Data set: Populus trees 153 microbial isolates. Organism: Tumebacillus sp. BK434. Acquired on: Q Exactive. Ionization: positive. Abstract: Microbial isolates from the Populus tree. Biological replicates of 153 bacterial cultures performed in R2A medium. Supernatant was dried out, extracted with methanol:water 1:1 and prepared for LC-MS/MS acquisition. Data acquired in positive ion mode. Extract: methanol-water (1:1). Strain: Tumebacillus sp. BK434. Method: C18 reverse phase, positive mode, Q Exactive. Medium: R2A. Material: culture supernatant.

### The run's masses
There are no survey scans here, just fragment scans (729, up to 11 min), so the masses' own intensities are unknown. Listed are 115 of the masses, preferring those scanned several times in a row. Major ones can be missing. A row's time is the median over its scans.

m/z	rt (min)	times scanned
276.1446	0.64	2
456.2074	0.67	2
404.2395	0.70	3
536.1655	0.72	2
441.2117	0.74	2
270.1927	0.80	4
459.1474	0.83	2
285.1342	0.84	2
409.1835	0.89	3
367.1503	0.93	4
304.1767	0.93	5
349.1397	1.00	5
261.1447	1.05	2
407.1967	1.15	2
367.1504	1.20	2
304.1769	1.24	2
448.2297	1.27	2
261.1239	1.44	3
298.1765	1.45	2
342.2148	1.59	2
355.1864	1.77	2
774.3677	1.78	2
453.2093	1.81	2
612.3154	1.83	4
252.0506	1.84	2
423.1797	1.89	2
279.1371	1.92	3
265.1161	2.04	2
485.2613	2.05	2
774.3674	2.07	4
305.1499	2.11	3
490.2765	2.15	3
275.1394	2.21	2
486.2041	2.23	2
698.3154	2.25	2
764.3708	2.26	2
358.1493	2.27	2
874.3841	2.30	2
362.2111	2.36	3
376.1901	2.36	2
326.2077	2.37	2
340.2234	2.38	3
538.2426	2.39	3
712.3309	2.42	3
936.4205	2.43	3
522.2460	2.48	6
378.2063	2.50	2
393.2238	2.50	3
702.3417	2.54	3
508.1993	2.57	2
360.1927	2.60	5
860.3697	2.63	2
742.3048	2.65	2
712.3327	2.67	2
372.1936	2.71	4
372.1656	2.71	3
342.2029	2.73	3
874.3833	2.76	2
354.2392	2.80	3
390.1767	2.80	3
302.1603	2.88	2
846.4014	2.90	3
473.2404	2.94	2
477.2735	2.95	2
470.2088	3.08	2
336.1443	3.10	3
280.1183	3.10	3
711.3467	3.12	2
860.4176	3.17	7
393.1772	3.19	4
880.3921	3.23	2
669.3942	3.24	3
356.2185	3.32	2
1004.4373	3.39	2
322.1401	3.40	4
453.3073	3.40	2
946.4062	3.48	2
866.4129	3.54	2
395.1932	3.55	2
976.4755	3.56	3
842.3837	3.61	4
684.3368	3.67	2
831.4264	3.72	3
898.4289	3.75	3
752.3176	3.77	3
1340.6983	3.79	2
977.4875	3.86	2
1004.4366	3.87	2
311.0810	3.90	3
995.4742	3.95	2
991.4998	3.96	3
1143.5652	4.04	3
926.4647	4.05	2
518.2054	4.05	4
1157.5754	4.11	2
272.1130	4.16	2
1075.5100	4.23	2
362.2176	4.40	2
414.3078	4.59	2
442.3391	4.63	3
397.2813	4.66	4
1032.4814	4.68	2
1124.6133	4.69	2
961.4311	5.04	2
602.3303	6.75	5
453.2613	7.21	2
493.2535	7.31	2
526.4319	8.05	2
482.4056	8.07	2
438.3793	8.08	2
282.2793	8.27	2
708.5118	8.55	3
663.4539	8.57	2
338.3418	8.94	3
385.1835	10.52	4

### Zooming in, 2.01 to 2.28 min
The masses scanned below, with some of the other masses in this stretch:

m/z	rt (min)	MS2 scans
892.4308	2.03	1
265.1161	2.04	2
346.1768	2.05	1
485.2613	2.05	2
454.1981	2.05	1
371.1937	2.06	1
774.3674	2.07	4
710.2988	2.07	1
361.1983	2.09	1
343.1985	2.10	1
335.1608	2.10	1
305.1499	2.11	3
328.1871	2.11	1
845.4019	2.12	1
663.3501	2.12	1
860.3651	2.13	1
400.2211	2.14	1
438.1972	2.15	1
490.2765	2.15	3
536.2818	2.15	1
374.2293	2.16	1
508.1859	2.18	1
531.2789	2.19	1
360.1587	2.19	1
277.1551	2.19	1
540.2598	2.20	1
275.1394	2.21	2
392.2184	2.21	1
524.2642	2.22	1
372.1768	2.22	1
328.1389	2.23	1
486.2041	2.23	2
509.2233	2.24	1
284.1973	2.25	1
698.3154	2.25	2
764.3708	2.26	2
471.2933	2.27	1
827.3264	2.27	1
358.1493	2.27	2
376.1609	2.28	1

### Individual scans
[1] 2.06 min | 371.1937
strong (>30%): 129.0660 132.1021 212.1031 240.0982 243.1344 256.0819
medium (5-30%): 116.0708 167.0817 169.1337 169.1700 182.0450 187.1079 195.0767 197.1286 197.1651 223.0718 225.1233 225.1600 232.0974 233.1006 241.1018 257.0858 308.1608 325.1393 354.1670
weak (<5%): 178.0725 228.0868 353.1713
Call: Ion C16H27N4O6+, likely [M+H]+ of C16H26N4O6; structure open. (p = 0.74).
Peak assignments:
  m/z 116.0708 C5H10NO2+
  m/z 129.0660 C5H9N2O2+
  m/z 132.1021 C6H14NO2+
  m/z 167.0817 C8H11N2O2+
  m/z 169.1337 C9H17N2O+
  m/z 169.1700 C10H21N2+
  m/z 182.0450 C8H8NO4+ (C8H19N3O2 lost)
  m/z 187.1079 C8H15N2O3+ (C8H12N2O3 lost)
  m/z 195.0767 C9H11N2O3+ (C7H16N2O3 lost)
  m/z 197.1286 C10H17N2O2+ (C6H10N2O4 lost)
  m/z 197.1651 C11H21N2O+ (C5H6N2O5 lost)
  m/z 212.1031 C9H14N3O3+ (C7H13NO3 lost)
  m/z 223.0718 C10H11N2O4+ (C6H16N2O2 lost)
  m/z 225.1233 C11H17N2O3+ (C5H10N2O3 lost)
  m/z 225.1600 C12H21N2O2+ (C4H6N2O4 lost)
  m/z 228.0868 C10H14NO5+ (C6H13N3O lost)
  m/z 232.0974 C13H14NO3+
  m/z 240.0982 C10H14N3O4+ (C6H13NO2 lost)
  m/z 243.1344 C11H19N2O4+ (C5H8N2O2 lost)
  m/z 256.0819 C11H14NO6+ (C5H13N3 lost)
  m/z 308.1608 C15H22N3O4+ (CH5NO2 lost)
  m/z 325.1393 C15H21N2O6+ (CH6N2 lost)
  m/z 354.1670 C16H24N3O6+ (NH3 lost)

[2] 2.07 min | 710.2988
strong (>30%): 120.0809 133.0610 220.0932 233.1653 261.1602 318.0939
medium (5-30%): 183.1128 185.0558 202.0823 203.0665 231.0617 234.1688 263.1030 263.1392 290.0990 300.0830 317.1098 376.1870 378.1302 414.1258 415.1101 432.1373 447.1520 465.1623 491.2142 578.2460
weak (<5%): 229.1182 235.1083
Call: Ranked ion formulas (unconfirmed): C29H48N3O17+ 0.21. By mass alone: 120.0809 C8H10N+.

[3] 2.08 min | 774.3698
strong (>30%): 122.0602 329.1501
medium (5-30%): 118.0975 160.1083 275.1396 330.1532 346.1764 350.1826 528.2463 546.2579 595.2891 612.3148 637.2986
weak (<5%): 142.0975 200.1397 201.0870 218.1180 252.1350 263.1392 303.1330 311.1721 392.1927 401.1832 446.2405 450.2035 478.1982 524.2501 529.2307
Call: By mass alone: 160.1083 C6H14N3O2+, 122.0602 C7H8NO+, 118.0975 C4H12N3O+.

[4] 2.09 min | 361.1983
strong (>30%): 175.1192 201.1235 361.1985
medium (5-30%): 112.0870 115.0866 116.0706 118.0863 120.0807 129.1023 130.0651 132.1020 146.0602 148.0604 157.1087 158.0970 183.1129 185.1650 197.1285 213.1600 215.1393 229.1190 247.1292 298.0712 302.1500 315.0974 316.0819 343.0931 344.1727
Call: Ion C16H29N2O7+, likely [M+H]+ of C16H28N2O7; structure open. (p = 0.89). Class: Carboxylic acids and derivatives. A better scan would help confirm this.
Peak assignments:
  m/z 115.0866 C5H11N2O+
  m/z 116.0706 C5H10NO2+
  m/z 118.0863 C5H12NO2+
  m/z 120.0807 C8H10N+
  m/z 129.1023 C6H13N2O+
  m/z 130.0651 C9H8N+
  m/z 132.1020 C6H14NO2+
  m/z 146.0602 C9H8NO+
  m/z 148.0604 C5H10NO4+
  m/z 158.0970 C11H12N+
  m/z 183.1129 C9H15N2O2+ (C7H14O5 lost)
  m/z 185.1650 C10H21N2O+ (C6H8O6 lost)
  m/z 197.1285 C10H17N2O2+ (C6H12O5 lost)
  m/z 201.1235 C9H17N2O3+ (C7H12O4 lost)
  m/z 213.1600 C11H21N2O2+ (C5H8O5 lost)
  m/z 215.1393 C10H19N2O3+ (C6H10O4 lost)
  m/z 229.1190 C10H17N2O4+ (C6H12O3 lost)
  m/z 247.1292 C10H19N2O5+ (C6H10O2 lost)
  m/z 361.1985 precursor

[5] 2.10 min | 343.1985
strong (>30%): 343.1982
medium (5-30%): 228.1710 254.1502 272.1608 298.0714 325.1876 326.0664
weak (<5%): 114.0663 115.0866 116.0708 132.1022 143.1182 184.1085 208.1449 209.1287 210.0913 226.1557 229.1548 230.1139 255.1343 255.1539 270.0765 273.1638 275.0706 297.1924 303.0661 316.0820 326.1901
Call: Ion formula probably C15H27N4O5+. (p = 0.81).
Peak assignments:
  m/z 114.0663 C4H8N3O+
  m/z 115.0866 C5H11N2O+
  m/z 116.0708 C5H10NO2+
  m/z 132.1022 C6H14NO2+
  m/z 143.1182 C7H15N2O+
  m/z 184.1085 C8H14N3O2+ (C7H13NO3 lost)
  m/z 208.1449 C11H18N3O+ (C4H9NO4 lost)
  m/z 209.1287 C11H17N2O2+ (C4H10N2O3 lost)
  m/z 210.0913 C14H12NO+
  m/z 226.1557 C11H20N3O2+ (C4H7NO3 lost)
  m/z 228.1710 C11H22N3O2+ (C4H5NO3 lost)
  m/z 229.1548 C11H21N2O3+ (C4H6N2O2 lost)
  m/z 230.1139 C9H16N3O4+ (C6H11NO lost)
  m/z 254.1502 C12H20N3O3+ (C3H7NO2 lost)
  m/z 255.1343 C12H19N2O4+ (C3H8N2O lost)
  m/z 272.1608 C12H22N3O4+ (C3H5NO lost)
  m/z 297.1924 C14H25N4O3+ (CH2O2 lost)
  m/z 325.1876 C15H25N4O4+ (H2O lost)
  m/z 343.1982 precursor

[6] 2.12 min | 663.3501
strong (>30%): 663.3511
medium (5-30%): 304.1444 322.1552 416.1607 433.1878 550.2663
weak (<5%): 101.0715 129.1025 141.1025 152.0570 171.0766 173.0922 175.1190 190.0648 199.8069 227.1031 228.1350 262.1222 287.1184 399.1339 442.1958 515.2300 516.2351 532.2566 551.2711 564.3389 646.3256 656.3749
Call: Ranked ion formulas (unconfirmed): C35H47N6O7+ 0.21. Mass differences fit NH3 to 646.3256. By mass alone: 173.0922 C7H13N2O3+, 171.0766 C7H11N2O3+, 141.1025 C7H13N2O+, 129.1025 C6H13N2O+, 101.0715 C4H9N2O+.

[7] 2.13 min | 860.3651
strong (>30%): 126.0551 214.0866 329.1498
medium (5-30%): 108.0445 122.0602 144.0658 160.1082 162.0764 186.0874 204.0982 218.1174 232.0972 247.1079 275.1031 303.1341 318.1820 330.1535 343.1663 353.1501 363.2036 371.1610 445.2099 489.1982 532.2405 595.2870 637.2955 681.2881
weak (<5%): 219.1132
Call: By mass alone: 162.0764 C6H12NO4+, 160.1082 C6H14N3O2+, 144.0658 C6H10NO3+, 126.0551 C6H8NO2+, 122.0602 C7H8NO+, 108.0445 C6H6NO+.

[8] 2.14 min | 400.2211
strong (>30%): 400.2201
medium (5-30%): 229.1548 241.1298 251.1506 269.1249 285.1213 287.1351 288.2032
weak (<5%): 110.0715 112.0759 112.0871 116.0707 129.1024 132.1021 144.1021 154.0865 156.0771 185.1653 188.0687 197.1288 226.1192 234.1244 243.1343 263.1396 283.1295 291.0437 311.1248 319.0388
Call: By mass alone: 156.0771 C6H10N3O2+, 154.0865 C8H12NO2+, 144.1021 C7H14NO2+, 132.1021 C6H14NO2+, 129.1024 C6H13N2O+, 116.0707 C5H10NO2+, 112.0871 C5H10N3+, 112.0759 C6H10NO+, 110.0715 C5H8N3+.

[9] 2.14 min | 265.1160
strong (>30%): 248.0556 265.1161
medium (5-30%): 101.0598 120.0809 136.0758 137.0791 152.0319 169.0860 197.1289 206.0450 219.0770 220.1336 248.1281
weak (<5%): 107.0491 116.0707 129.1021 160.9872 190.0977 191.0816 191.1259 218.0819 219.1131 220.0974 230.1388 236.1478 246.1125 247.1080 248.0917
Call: Ion formula C11H18N2NaO4+; adduct and structure open. A better scan would help confirm this.

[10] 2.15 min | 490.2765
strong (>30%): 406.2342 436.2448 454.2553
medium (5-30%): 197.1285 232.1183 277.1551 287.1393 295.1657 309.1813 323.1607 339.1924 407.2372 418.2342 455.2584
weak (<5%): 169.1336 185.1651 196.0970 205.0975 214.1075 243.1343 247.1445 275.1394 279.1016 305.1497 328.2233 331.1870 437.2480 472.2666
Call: Ion formula probably C22H40N3O9+. A better scan would help confirm this. (p = 0.69).
Peak assignments:
  m/z 169.1336 C9H17N2O+
  m/z 197.1285 C10H17N2O2+
  m/z 214.1075 C10H16NO4+
  m/z 232.1183 C10H18NO5+
  m/z 247.1445 C14H19N2O2+
  m/z 295.1657 C15H23N2O4+ (C7H17NO5 lost)
  m/z 309.1813 C16H25N2O4+ (C6H15NO5 lost)
  m/z 328.2233 C16H30N3O4+ (C6H10O5 lost)
  m/z 339.1924 C17H27N2O5+ (C5H13NO4 lost)
  m/z 406.2342 C21H32N3O5+
  m/z 418.2342 C22H32N3O5+
  m/z 436.2448 C22H34N3O6+ (3 H2O lost)
  m/z 454.2553 C22H36N3O7+ (2 H2O lost)
  m/z 472.2666 C22H38N3O8+ (H2O lost)

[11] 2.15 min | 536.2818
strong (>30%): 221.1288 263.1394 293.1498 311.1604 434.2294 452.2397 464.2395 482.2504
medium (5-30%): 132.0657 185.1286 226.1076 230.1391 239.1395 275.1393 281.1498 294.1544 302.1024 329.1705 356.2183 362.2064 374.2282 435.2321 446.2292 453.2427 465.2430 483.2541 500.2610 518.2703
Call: Ranked ion formulas (unconfirmed): C23H42N3O11+ 0.39. Mass differences fit H2O to 518.2703, 2 H2O to 500.2610, 3 H2O to 482.2504. By mass alone: 132.0657 C5H10NO3+.

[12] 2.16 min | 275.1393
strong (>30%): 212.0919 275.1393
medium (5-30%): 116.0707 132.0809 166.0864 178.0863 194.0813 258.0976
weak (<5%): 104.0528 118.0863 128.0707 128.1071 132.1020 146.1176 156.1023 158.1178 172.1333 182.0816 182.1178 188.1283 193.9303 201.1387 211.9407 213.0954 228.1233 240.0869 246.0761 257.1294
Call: Ion formula probably C15H19N2O3+. A better scan would help confirm this.

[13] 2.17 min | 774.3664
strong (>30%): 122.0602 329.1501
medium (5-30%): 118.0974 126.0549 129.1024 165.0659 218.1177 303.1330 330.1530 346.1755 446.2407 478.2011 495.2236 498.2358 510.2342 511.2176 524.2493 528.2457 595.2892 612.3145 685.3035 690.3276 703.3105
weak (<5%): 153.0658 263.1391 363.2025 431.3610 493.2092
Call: By mass alone: 129.1024 C6H13N2O+, 126.0549 C6H8NO2+, 122.0602 C7H8NO+, 118.0974 C4H12N3O+.

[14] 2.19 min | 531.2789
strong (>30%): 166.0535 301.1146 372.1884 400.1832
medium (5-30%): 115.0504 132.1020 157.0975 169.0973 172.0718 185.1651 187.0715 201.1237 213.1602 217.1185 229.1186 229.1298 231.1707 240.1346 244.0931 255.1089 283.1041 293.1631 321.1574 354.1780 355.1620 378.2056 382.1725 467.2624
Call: Ion C22H39N6O9+, likely [M+H]+ of C22H38N6O9; structure open. A better scan would help confirm this. (p = 0.76).
Peak assignments:
  m/z 115.0504 C4H7N2O2+
  m/z 132.1020 C6H14NO2+
  m/z 157.0975 C7H13N2O2+
  m/z 166.0535 C11H6N2+•
  m/z 169.0973 C8H13N2O2+
  m/z 172.0718 C6H10N3O3+
  m/z 185.1651 C10H21N2O+
  m/z 187.0715 C7H11N2O4+
  m/z 201.1237 C9H17N2O3+
  m/z 213.1602 C11H21N2O2+
  m/z 217.1185 C9H17N2O4+
  m/z 229.1186 C10H17N2O4+
  m/z 229.1298 C9H17N4O3+
  m/z 231.1707 C11H23N2O3+
  m/z 240.1346 C11H18N3O3+
  m/z 244.0931 C9H14N3O5+
  m/z 255.1089 C10H15N4O4+
  m/z 283.1041 C11H15N4O5+
  m/z 293.1631 C16H23NO4+•
  m/z 301.1146 C11H17N4O6+
  m/z 354.1780 C15H24N5O5+ (C7H15NO4 lost)
  m/z 355.1620 C15H23N4O6+ (C7H16N2O3 lost)
  m/z 372.1884 C15H26N5O6+ (C7H13NO3 lost)
  m/z 382.1725 C16H24N5O6+ (C6H15NO3 lost)
  m/z 400.1832 C16H26N5O7+ (C6H13NO2 lost)
  m/z 467.2624 C21H35N6O6+ (CH2O2 + H2O lost)

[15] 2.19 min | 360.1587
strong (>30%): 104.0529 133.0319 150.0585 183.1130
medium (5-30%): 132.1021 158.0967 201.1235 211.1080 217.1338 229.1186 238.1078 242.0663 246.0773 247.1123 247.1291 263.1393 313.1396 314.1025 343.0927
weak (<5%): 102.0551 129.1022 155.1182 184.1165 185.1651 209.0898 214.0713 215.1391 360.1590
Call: Ion C15H26N3O5S+, likely [M+H]+ of C15H25N3O5S; structure open. (p = 0.85).
Peak assignments:
  m/z 104.0529 C4H10NS+
  m/z 132.1021 C6H14NO2+
  m/z 133.0319 C5H9O2S+
  m/z 150.0585 C5H12NO2S+
  m/z 158.0967 C11H12N+
  m/z 183.1130 C9H15N2O2+ (C6H11NO3S lost)
  m/z 201.1235 C9H17N2O3+ (C6H9NO2S lost)
  m/z 211.1080 C10H15N2O3+ (C5H11NO2S lost)
  m/z 217.1338 C13H17N2O+
  m/z 229.1186 C10H17N2O4+ (C5H9NOS lost)
  m/z 238.1078 C12H16NO4+ (C3H10N2OS lost)
  m/z 247.1123 C10H19N2O3S+ (C5H7NO2 lost)
  m/z 247.1291 C10H19N2O5+ (C5H7NS lost)
  m/z 263.1393 C14H19N2O3+
  m/z 360.1590 precursor

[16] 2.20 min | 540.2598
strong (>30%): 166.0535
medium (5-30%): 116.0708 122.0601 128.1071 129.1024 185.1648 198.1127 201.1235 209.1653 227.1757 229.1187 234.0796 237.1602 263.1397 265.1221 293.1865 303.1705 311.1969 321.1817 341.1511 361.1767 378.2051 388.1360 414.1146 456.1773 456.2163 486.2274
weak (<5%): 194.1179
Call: By mass alone: 129.1024 C6H13N2O+, 128.1071 C7H14NO+, 122.0601 C7H8NO+, 116.0708 C5H10NO2+.

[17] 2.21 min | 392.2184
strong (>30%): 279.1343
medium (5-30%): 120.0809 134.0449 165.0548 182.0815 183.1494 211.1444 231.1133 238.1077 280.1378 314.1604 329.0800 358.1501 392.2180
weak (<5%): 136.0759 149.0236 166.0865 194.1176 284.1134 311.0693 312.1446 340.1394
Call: Tentatively Ile-Pro-Tyr, CCC(C)C(N)C(=O)N1CCCC1C(=O)NC(Cc1ccc(O)cc1)C(=O)O or a related isomer (C20H29N3O5, [M+H]+). (p = 0.52).
Structure candidates for C20H29N3O5 [M+H]+, most likely first:
  Ile-Pro-Tyr, CCC(C)C(N)C(=O)N1CCCC1C(=O)NC(Cc1ccc(O)cc1)C(=O)O, p=15%
  Leu-Pro-Tyr, CC(C)CC(N)C(=O)N1CCCC1C(=O)NC(Cc1ccc(O)cc1)C(=O)O, p=11%
  something else, p=74%
Peak assignments:
  m/z 120.0809 C8H10N+
  m/z 134.0449 C4H8NO4+
  m/z 136.0759 C8H10NO+
  m/z 165.0548 C9H9O3+
  m/z 182.0815 C9H12NO3+
  m/z 183.1494 C10H19N2O+
  m/z 211.1444 C11H19N2O2+ (C9H11NO3 lost)
  m/z 231.1133 C13H15N2O2+ (C7H15NO3 lost)
  m/z 238.1077 C12H16NO4+ (C8H14N2O lost)
  m/z 279.1343 C14H19N2O4+ (C6H11NO lost)
  m/z 392.2180 precursor

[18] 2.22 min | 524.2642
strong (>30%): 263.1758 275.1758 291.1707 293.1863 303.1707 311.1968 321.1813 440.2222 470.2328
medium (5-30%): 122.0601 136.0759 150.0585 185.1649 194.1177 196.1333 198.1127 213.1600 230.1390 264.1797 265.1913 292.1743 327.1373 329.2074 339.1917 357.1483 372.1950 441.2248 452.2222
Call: Mass differences fit 3 H2O to 470.2328. By mass alone: 136.0759 C8H10NO+, 122.0601 C7H8NO+.

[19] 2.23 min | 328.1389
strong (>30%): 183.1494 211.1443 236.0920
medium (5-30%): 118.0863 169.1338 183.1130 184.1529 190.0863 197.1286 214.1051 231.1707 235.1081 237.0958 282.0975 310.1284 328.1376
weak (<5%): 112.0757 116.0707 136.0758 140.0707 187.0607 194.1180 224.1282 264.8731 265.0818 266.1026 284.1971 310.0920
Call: By mass alone: 169.1338 C9H17N2O+, 118.0863 C5H12NO2+.

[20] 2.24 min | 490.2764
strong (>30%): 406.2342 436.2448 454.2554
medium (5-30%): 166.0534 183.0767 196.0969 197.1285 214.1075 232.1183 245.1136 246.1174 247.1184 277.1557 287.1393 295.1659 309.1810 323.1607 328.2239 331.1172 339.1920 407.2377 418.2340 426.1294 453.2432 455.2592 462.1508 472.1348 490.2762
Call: Ion formula probably C22H40N3O9+. A better scan would help confirm this. (p = 0.70).
Peak assignments:
  m/z 183.0767 C8H11N2O3+
  m/z 196.0969 C10H14NO3+
  m/z 197.1285 C10H17N2O2+
  m/z 214.1075 C10H16NO4+
  m/z 232.1183 C10H18NO5+
  m/z 245.1136 C10H17N2O5+
  m/z 247.1184 C11H19O6+
  m/z 295.1659 C15H23N2O4+ (C7H17NO5 lost)
  m/z 309.1810 C16H25N2O4+ (C6H15NO5 lost)
  m/z 328.2239 C16H30N3O4+ (C6H10O5 lost)
  m/z 339.1920 C17H27N2O5+ (C5H13NO4 lost)
  m/z 406.2342 C21H32N3O5+
  m/z 418.2340 C22H32N3O5+
  m/z 436.2448 C22H34N3O6+ (3 H2O lost)
  m/z 454.2554 C22H36N3O7+ (2 H2O lost)
  m/z 490.2762 precursor

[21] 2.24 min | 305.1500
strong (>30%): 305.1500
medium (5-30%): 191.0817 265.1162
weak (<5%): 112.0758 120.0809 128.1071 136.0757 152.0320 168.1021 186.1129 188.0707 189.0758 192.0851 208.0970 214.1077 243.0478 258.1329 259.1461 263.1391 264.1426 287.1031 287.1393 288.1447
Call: Ion formula probably C16H21N2O4+. (p = 0.84).
Peak assignments:
  m/z 112.0758 C6H10NO+ (C10H11NO3 lost)
  m/z 120.0809 C8H10N+ (C8H11NO4 lost)
  m/z 128.1071 C7H14NO+ (C9H7NO3 lost)
  m/z 136.0757 C8H10NO+ (C8H11NO3 lost)
  m/z 168.1021 C9H14NO2+ (C7H7NO2 lost)
  m/z 186.1129 C9H16NO3+ (C7H5NO lost)
  m/z 188.0707 C11H10NO2+ (C5H11NO2 lost)
  m/z 191.0817 C10H11N2O2+ (C6H10O2 lost)
  m/z 208.0970 C11H14NO3+ (C5H7NO lost)
  m/z 214.1077 C10H16NO4+ (C6H5N lost)
  m/z 263.1391 C14H19N2O3+ (C2H2O lost)
  m/z 287.1393 C16H19N2O3+ (H2O lost)
  m/z 305.1500 precursor

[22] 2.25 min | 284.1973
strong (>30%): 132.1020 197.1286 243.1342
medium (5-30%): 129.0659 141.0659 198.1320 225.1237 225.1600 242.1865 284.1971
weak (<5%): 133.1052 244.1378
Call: Ion formula probably C14H26N3O3+. May be an in-source fragment. (p = 0.82).
Peak assignments:
  m/z 129.0659 C5H9N2O2+ (C9H17NO lost)
  m/z 132.1020 C6H14NO2+ (C8H12N2O lost)
  m/z 141.0659 C6H9N2O2+ (C8H17NO lost)
  m/z 197.1286 C10H17N2O2+ (C4H9NO lost)
  m/z 225.1237 C11H17N2O3+ (C3H9N lost)
  m/z 225.1600 C12H21N2O2+ (C2H5NO lost)
  m/z 242.1865 C12H24N3O2+ (C2H2O lost)
  m/z 284.1971 precursor

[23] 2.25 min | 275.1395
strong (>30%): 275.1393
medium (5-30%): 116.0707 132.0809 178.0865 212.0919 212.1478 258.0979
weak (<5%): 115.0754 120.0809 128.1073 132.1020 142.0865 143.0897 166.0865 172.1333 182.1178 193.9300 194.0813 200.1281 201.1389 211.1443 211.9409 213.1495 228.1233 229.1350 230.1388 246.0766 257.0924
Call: Ion C15H19N2O3+, likely [M+H]+ of C15H18N2O3; structure open.

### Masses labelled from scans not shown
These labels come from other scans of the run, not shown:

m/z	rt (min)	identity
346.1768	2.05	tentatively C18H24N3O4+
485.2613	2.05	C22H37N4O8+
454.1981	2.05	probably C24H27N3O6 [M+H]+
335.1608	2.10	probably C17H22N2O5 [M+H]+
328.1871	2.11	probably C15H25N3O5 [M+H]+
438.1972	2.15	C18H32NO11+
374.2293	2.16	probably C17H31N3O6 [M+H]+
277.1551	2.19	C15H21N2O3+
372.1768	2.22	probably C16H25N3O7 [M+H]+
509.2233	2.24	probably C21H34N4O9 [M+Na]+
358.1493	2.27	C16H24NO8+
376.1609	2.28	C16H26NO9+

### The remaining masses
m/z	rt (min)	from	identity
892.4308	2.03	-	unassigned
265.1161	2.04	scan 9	probably C11H18N2NaO4+
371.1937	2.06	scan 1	probably C16H26N4O6 [M+H]+
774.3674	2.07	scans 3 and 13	unassigned
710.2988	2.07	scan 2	unassigned
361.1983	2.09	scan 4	probably C16H28N2O7 [M+H]+
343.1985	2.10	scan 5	tentatively C15H27N4O5+
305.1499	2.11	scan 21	tentatively C16H21N2O4+
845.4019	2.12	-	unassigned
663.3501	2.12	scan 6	unassigned
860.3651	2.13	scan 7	unassigned
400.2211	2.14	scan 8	unassigned
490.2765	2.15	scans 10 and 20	tentatively C22H40N3O9+
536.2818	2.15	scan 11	unassigned
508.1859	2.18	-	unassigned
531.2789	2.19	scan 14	probably C22H38N6O9 [M+H]+
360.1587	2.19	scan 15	probably C15H25N3O5S [M+H]+
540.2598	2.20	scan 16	unassigned
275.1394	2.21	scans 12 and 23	probably C15H18N2O3 [M+H]+
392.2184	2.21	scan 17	tentatively Ile-Pro-Tyr or an isomer, C20H29N3O5 [M+H]+
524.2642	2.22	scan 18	unassigned
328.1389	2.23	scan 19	unassigned
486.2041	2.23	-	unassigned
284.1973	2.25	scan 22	tentatively C14H26N3O3+
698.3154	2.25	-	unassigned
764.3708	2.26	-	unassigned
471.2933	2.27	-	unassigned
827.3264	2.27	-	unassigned